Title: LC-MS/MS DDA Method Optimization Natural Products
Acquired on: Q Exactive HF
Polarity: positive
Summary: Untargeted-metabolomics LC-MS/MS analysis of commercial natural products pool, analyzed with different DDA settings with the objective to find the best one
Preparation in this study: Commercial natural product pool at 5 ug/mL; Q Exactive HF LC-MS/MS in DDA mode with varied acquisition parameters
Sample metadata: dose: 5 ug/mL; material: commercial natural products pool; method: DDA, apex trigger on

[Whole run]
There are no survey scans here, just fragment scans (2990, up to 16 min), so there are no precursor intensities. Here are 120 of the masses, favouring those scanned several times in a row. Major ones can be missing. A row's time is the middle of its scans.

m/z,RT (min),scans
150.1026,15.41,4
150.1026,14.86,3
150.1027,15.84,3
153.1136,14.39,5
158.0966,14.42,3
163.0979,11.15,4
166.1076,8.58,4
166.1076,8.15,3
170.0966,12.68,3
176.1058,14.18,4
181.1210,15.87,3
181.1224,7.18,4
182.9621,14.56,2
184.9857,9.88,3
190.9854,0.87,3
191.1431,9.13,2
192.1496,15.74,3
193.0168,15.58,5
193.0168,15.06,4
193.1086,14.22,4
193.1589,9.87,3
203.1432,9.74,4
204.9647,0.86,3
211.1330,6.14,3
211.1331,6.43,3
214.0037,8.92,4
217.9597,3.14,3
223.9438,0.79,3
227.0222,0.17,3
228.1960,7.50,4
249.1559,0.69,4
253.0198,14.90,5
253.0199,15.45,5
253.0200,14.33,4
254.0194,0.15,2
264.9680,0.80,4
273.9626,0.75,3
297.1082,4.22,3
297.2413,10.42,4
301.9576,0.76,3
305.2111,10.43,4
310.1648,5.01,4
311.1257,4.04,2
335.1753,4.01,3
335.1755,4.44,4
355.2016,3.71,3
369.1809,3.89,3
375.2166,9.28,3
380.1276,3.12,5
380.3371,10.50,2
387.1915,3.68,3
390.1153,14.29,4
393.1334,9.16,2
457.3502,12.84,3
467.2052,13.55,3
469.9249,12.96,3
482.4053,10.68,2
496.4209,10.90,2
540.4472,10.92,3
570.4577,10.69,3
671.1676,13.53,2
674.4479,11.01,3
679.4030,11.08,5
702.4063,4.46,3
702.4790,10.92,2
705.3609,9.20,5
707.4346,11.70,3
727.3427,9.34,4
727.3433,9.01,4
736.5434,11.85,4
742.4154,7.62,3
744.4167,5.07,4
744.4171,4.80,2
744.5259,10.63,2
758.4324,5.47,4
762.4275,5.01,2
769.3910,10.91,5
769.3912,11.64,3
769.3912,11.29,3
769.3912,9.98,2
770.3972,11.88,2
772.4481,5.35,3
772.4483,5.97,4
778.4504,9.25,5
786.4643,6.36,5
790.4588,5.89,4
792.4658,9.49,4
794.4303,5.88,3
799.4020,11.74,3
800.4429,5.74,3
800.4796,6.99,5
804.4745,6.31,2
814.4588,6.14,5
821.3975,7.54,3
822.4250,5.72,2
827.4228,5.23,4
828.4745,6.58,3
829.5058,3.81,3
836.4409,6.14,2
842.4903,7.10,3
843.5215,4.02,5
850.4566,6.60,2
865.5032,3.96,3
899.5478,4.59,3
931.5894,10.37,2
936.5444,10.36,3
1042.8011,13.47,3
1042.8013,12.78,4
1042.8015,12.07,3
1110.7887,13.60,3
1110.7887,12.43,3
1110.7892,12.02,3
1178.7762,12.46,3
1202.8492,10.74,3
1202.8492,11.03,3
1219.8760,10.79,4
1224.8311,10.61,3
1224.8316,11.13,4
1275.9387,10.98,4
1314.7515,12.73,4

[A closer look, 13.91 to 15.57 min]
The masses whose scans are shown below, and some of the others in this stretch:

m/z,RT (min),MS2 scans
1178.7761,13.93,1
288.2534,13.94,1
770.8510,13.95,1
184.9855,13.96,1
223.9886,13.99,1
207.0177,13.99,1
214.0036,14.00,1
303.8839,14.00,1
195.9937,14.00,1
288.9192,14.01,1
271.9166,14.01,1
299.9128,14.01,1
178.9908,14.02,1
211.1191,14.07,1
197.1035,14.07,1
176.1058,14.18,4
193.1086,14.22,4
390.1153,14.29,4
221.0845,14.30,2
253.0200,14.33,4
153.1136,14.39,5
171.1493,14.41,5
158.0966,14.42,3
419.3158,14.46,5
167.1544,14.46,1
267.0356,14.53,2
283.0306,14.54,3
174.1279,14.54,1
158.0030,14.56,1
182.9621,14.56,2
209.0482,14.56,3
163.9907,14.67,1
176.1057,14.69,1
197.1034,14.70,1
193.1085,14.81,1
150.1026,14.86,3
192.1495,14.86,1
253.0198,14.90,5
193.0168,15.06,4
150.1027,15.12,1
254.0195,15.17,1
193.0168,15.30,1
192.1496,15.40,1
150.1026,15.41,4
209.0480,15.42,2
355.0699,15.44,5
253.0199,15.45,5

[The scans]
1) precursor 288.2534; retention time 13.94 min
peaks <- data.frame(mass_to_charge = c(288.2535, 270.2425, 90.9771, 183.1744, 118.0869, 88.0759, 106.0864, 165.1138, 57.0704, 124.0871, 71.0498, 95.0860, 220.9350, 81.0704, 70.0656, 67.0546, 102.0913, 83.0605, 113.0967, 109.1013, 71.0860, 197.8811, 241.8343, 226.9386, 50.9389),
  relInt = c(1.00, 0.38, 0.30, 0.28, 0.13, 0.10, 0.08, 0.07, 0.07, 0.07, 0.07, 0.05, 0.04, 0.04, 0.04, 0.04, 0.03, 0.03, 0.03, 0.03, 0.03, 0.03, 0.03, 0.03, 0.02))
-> Ion formula C16H34NO3+; adduct and structure open. Confidence 0.99.
Peaks:
m/z 57.0704 C4H9+
m/z 67.0546 C5H7+
m/z 70.0656 C4H8N+
m/z 71.0498 C4H7O+
m/z 71.0860 C5H11+
m/z 81.0704 C6H9+
m/z 88.0759 C4H10NO+
m/z 95.0860 C7H11+
m/z 102.0913 C5H12NO+
m/z 106.0864 C4H12NO2+
m/z 109.1013 C8H13+
m/z 113.0967 C7H13O+
m/z 118.0869 C5H12NO2+
m/z 183.1744 C12H23O+
m/z 270.2425 C16H32NO2+ (loss of H2O)
m/z 288.2535 precursor

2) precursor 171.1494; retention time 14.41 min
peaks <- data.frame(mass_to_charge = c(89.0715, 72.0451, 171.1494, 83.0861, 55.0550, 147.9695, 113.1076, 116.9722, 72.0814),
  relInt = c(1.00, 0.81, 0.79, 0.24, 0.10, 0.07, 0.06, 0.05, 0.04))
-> C9H19N2O+; most likely C9H18N2O as [M+H]+. No structure assigned. Confidence 0.89.
Chance of each structure for C9H18N2O [M+H]+:
3-Cyclohexyl-1,1-dimethylurea, CN(C)C(=O)NC1CCCCC1, p=0.15
not listed, p=0.85
Peaks:
m/z 55.0550 C4H7+
m/z 72.0451 C3H6NO+ (loss of C6H13N)
m/z 72.0814 C4H10N+ (loss of C5H9NO)
m/z 83.0861 C6H11+ (loss of C3H8N2O)
m/z 89.0715 C3H9N2O+ (loss of C6H10)
m/z 113.1076 C6H13N2+ (loss of C3H6O)
m/z 171.1494 precursor

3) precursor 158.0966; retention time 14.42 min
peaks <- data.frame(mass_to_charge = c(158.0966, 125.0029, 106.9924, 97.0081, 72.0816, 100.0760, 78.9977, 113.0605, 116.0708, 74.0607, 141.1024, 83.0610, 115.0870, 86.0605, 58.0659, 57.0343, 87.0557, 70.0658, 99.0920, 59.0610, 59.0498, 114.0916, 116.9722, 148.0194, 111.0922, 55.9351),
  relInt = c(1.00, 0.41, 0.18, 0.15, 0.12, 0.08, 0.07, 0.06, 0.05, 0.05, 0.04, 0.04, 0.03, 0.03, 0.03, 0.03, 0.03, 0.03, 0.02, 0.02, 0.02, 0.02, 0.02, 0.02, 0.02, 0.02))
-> Unassigned.

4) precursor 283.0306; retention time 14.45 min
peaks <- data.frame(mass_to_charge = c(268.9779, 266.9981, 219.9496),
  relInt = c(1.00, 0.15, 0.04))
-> Reads as inorganic or metal-containing ion. Confidence 0.80.

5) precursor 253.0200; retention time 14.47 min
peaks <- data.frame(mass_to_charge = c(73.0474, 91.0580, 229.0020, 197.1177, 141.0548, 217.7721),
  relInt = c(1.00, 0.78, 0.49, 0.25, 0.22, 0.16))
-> Probably not a sample metabolite as such: iron adduct ion, FeC7H17O4S+. A better scan would help confirm this. Confidence 0.90.

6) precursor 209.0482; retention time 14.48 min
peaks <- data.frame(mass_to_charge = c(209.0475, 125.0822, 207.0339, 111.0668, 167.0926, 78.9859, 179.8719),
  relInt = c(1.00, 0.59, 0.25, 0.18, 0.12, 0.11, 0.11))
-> Reads as siloxane background ion. A better scan would help confirm this. Confidence 0.93.

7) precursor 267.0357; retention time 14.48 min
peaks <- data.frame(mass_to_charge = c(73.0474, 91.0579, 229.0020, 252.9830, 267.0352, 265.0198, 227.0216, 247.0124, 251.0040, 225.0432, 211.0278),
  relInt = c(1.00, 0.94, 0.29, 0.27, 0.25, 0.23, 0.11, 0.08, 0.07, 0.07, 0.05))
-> Reads as metal adduct ion. A better scan would help confirm this. Confidence 0.95.

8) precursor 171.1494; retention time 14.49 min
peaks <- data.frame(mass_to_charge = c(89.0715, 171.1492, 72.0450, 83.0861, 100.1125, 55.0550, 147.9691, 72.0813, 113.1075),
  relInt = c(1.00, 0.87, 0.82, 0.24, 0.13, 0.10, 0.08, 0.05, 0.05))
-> C9H19N2O+; most likely C9H18N2O as [M+H]+. No structure assigned. Confidence 0.88.
Chance of each structure for C9H18N2O [M+H]+:
3-Cyclohexyl-1,1-dimethylurea, CN(C)C(=O)NC1CCCCC1, p=0.15
not listed, p=0.85
Peaks:
m/z 55.0550 C4H7+
m/z 72.0450 C3H6NO+ (loss of C6H13N)
m/z 72.0813 C4H10N+ (loss of C5H9NO)
m/z 83.0861 C6H11+ (loss of C3H8N2O)
m/z 89.0715 C3H9N2O+ (loss of C6H10)
m/z 100.1125 C6H14N+ (loss of C3H5NO)
m/z 113.1075 C6H13N2+ (loss of C3H6O)
m/z 171.1492 precursor

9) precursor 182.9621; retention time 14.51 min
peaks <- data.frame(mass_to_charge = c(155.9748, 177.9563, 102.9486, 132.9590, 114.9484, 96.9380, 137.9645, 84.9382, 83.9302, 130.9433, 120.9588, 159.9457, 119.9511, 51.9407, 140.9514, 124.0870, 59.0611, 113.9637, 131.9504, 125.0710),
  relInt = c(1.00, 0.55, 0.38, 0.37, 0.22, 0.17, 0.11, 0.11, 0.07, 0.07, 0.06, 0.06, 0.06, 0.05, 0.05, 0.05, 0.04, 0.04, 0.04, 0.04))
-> Reads as inorganic or metal-containing ion. Confidence 0.80.

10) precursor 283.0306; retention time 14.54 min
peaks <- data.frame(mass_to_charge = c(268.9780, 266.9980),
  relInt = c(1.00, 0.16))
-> Reads as inorganic or metal-containing ion. Confidence 0.80.

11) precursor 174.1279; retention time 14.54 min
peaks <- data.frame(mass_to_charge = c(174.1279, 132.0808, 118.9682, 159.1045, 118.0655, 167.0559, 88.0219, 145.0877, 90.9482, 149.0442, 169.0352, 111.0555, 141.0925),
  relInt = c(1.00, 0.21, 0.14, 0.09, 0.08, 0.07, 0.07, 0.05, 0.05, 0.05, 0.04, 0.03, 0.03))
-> [M+H]+ of C12H15N, probably 2,2,4-Trimethyl-1,2-dihydroquinoline, CC1=CC(C)(C)Nc2ccccc21.

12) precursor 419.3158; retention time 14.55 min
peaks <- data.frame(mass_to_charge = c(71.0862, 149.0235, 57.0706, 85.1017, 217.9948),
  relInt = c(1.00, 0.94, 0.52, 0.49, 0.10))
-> C26H43O4+; most likely C26H42O4 as [M+H]+. No structure assigned. Confidence 0.98.
Peaks:
m/z 57.0706 C4H9+
m/z 71.0862 C5H11+
m/z 85.1017 C6H13+
m/z 149.0235 C8H5O3+

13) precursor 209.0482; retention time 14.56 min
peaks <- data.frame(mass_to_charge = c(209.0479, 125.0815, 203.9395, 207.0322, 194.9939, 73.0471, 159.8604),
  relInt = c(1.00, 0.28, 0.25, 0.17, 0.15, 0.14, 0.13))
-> Reads as metal adduct ion. Confidence 0.53.

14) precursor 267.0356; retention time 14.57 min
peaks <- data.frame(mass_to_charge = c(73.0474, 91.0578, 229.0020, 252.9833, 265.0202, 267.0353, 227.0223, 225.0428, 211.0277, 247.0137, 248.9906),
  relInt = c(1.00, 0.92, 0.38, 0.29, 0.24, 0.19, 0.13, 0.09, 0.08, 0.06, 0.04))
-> Reads as metal adduct ion. A better scan would help confirm this. Confidence 0.95.

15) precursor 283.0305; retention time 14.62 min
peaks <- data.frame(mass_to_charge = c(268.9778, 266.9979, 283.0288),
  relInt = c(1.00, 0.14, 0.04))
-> Reads as inorganic or metal-containing ion. Confidence 0.80.

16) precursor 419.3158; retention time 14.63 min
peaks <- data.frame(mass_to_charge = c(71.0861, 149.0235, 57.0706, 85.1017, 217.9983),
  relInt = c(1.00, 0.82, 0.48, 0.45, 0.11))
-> C26H43O4+; most likely C26H42O4 as [M+H]+. No structure assigned. Confidence 0.97.
Peaks:
m/z 57.0706 C4H9+
m/z 71.0861 C5H11+
m/z 85.1017 C6H13+
m/z 149.0235 C8H5O3+

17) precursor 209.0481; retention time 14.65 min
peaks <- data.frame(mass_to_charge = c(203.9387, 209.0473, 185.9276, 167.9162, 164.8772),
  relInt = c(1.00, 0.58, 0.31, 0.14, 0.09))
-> Reads as inorganic or metal-containing ion. A better scan would help confirm this. Confidence 0.78.

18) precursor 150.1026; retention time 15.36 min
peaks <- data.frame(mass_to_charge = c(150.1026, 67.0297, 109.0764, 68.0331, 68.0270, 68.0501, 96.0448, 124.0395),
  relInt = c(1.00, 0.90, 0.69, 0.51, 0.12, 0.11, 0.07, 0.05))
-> Ion formula C8H12N3+; adduct and structure open. A better scan would help confirm this. Confidence 0.97.
Peaks:
m/z 67.0297 C3H3N2+ (loss of C5H9N)
m/z 68.0501 C4H6N+ (loss of C4H6N2)
m/z 109.0764 C6H9N2+ (loss of C2H3N)
m/z 150.1026 precursor

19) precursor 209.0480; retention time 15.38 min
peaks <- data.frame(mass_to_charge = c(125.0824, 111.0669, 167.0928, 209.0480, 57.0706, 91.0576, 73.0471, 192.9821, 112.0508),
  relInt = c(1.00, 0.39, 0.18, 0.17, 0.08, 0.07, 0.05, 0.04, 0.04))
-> Small ions: 111.0669 C4H7N4+.

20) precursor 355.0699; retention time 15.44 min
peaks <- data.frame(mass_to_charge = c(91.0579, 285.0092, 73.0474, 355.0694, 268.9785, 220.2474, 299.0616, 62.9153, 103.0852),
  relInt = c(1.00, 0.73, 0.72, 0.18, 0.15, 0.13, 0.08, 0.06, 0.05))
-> Reads as siloxane background ion. Confidence 0.95.

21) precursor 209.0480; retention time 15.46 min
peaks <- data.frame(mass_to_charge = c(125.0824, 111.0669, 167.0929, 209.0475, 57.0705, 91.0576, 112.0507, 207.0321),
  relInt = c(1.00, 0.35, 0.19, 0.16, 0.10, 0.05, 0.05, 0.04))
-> Small ions: 111.0669 C4H7N4+.

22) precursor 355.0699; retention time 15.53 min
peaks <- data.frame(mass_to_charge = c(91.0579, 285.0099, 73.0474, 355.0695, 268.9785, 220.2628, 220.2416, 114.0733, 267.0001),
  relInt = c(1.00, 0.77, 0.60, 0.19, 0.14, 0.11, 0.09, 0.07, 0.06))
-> Reads as siloxane background ion. Confidence 0.95.

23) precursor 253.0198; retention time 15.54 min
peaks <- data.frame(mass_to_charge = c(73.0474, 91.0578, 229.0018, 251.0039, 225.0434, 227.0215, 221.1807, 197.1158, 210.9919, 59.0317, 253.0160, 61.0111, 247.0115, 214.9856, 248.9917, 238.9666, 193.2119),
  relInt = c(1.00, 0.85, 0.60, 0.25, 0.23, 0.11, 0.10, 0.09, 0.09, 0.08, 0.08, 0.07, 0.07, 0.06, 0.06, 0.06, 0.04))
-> Probably not a sample metabolite as such: iron adduct ion, FeC7H17O4S+. Confidence 0.92.

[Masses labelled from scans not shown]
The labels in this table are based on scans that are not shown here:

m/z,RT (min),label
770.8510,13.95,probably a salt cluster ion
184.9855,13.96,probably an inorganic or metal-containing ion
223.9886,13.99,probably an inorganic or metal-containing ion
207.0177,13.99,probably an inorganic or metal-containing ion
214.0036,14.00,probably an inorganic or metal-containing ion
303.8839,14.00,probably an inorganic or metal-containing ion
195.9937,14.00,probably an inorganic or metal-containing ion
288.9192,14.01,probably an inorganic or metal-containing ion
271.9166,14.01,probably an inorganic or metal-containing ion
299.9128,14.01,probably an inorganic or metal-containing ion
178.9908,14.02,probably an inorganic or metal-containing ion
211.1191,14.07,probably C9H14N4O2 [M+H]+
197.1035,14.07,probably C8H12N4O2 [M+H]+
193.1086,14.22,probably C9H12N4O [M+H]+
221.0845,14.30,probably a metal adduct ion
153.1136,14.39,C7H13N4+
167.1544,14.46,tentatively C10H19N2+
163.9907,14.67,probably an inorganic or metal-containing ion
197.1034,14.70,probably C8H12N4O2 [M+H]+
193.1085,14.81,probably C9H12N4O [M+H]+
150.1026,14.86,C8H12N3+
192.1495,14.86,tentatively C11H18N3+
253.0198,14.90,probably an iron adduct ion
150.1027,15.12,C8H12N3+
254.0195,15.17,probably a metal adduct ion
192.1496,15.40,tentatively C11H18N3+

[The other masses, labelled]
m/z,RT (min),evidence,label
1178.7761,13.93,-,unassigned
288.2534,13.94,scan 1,C16H34NO3+
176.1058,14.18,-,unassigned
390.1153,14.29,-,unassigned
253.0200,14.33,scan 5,probably an iron adduct ion
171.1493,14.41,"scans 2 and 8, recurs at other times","probably C9H18N2O [M+H]+ (perhaps background, or a peak's tail)"
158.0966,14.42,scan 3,unassigned
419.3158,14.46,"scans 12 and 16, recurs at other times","probably C26H42O4 [M+H]+ (perhaps background, or a peak's tail)"
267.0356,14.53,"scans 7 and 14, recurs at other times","probably a metal adduct ion (perhaps background, or a peak's tail)"
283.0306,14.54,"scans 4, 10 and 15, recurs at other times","probably an inorganic or metal-containing ion (perhaps background, or a peak's tail)"
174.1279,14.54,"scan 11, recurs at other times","likely 2,2,4-Trimethyl-1,2-dihydroquinoline, C12H15N [M+H]+, usually a lab contaminant (perhaps background, or a peak's tail)"
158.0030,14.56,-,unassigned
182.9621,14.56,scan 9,probably an inorganic or metal-containing ion
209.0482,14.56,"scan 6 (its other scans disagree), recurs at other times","probably a siloxane background ion (perhaps background, or a peak's tail)"
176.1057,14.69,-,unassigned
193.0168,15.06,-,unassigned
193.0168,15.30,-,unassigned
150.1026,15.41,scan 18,probably C8H12N3+
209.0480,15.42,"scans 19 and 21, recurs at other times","unassigned (perhaps background, or a peak's tail)"
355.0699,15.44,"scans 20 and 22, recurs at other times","probably a siloxane background ion (perhaps background, or a peak's tail)"
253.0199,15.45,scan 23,probably an iron adduct ion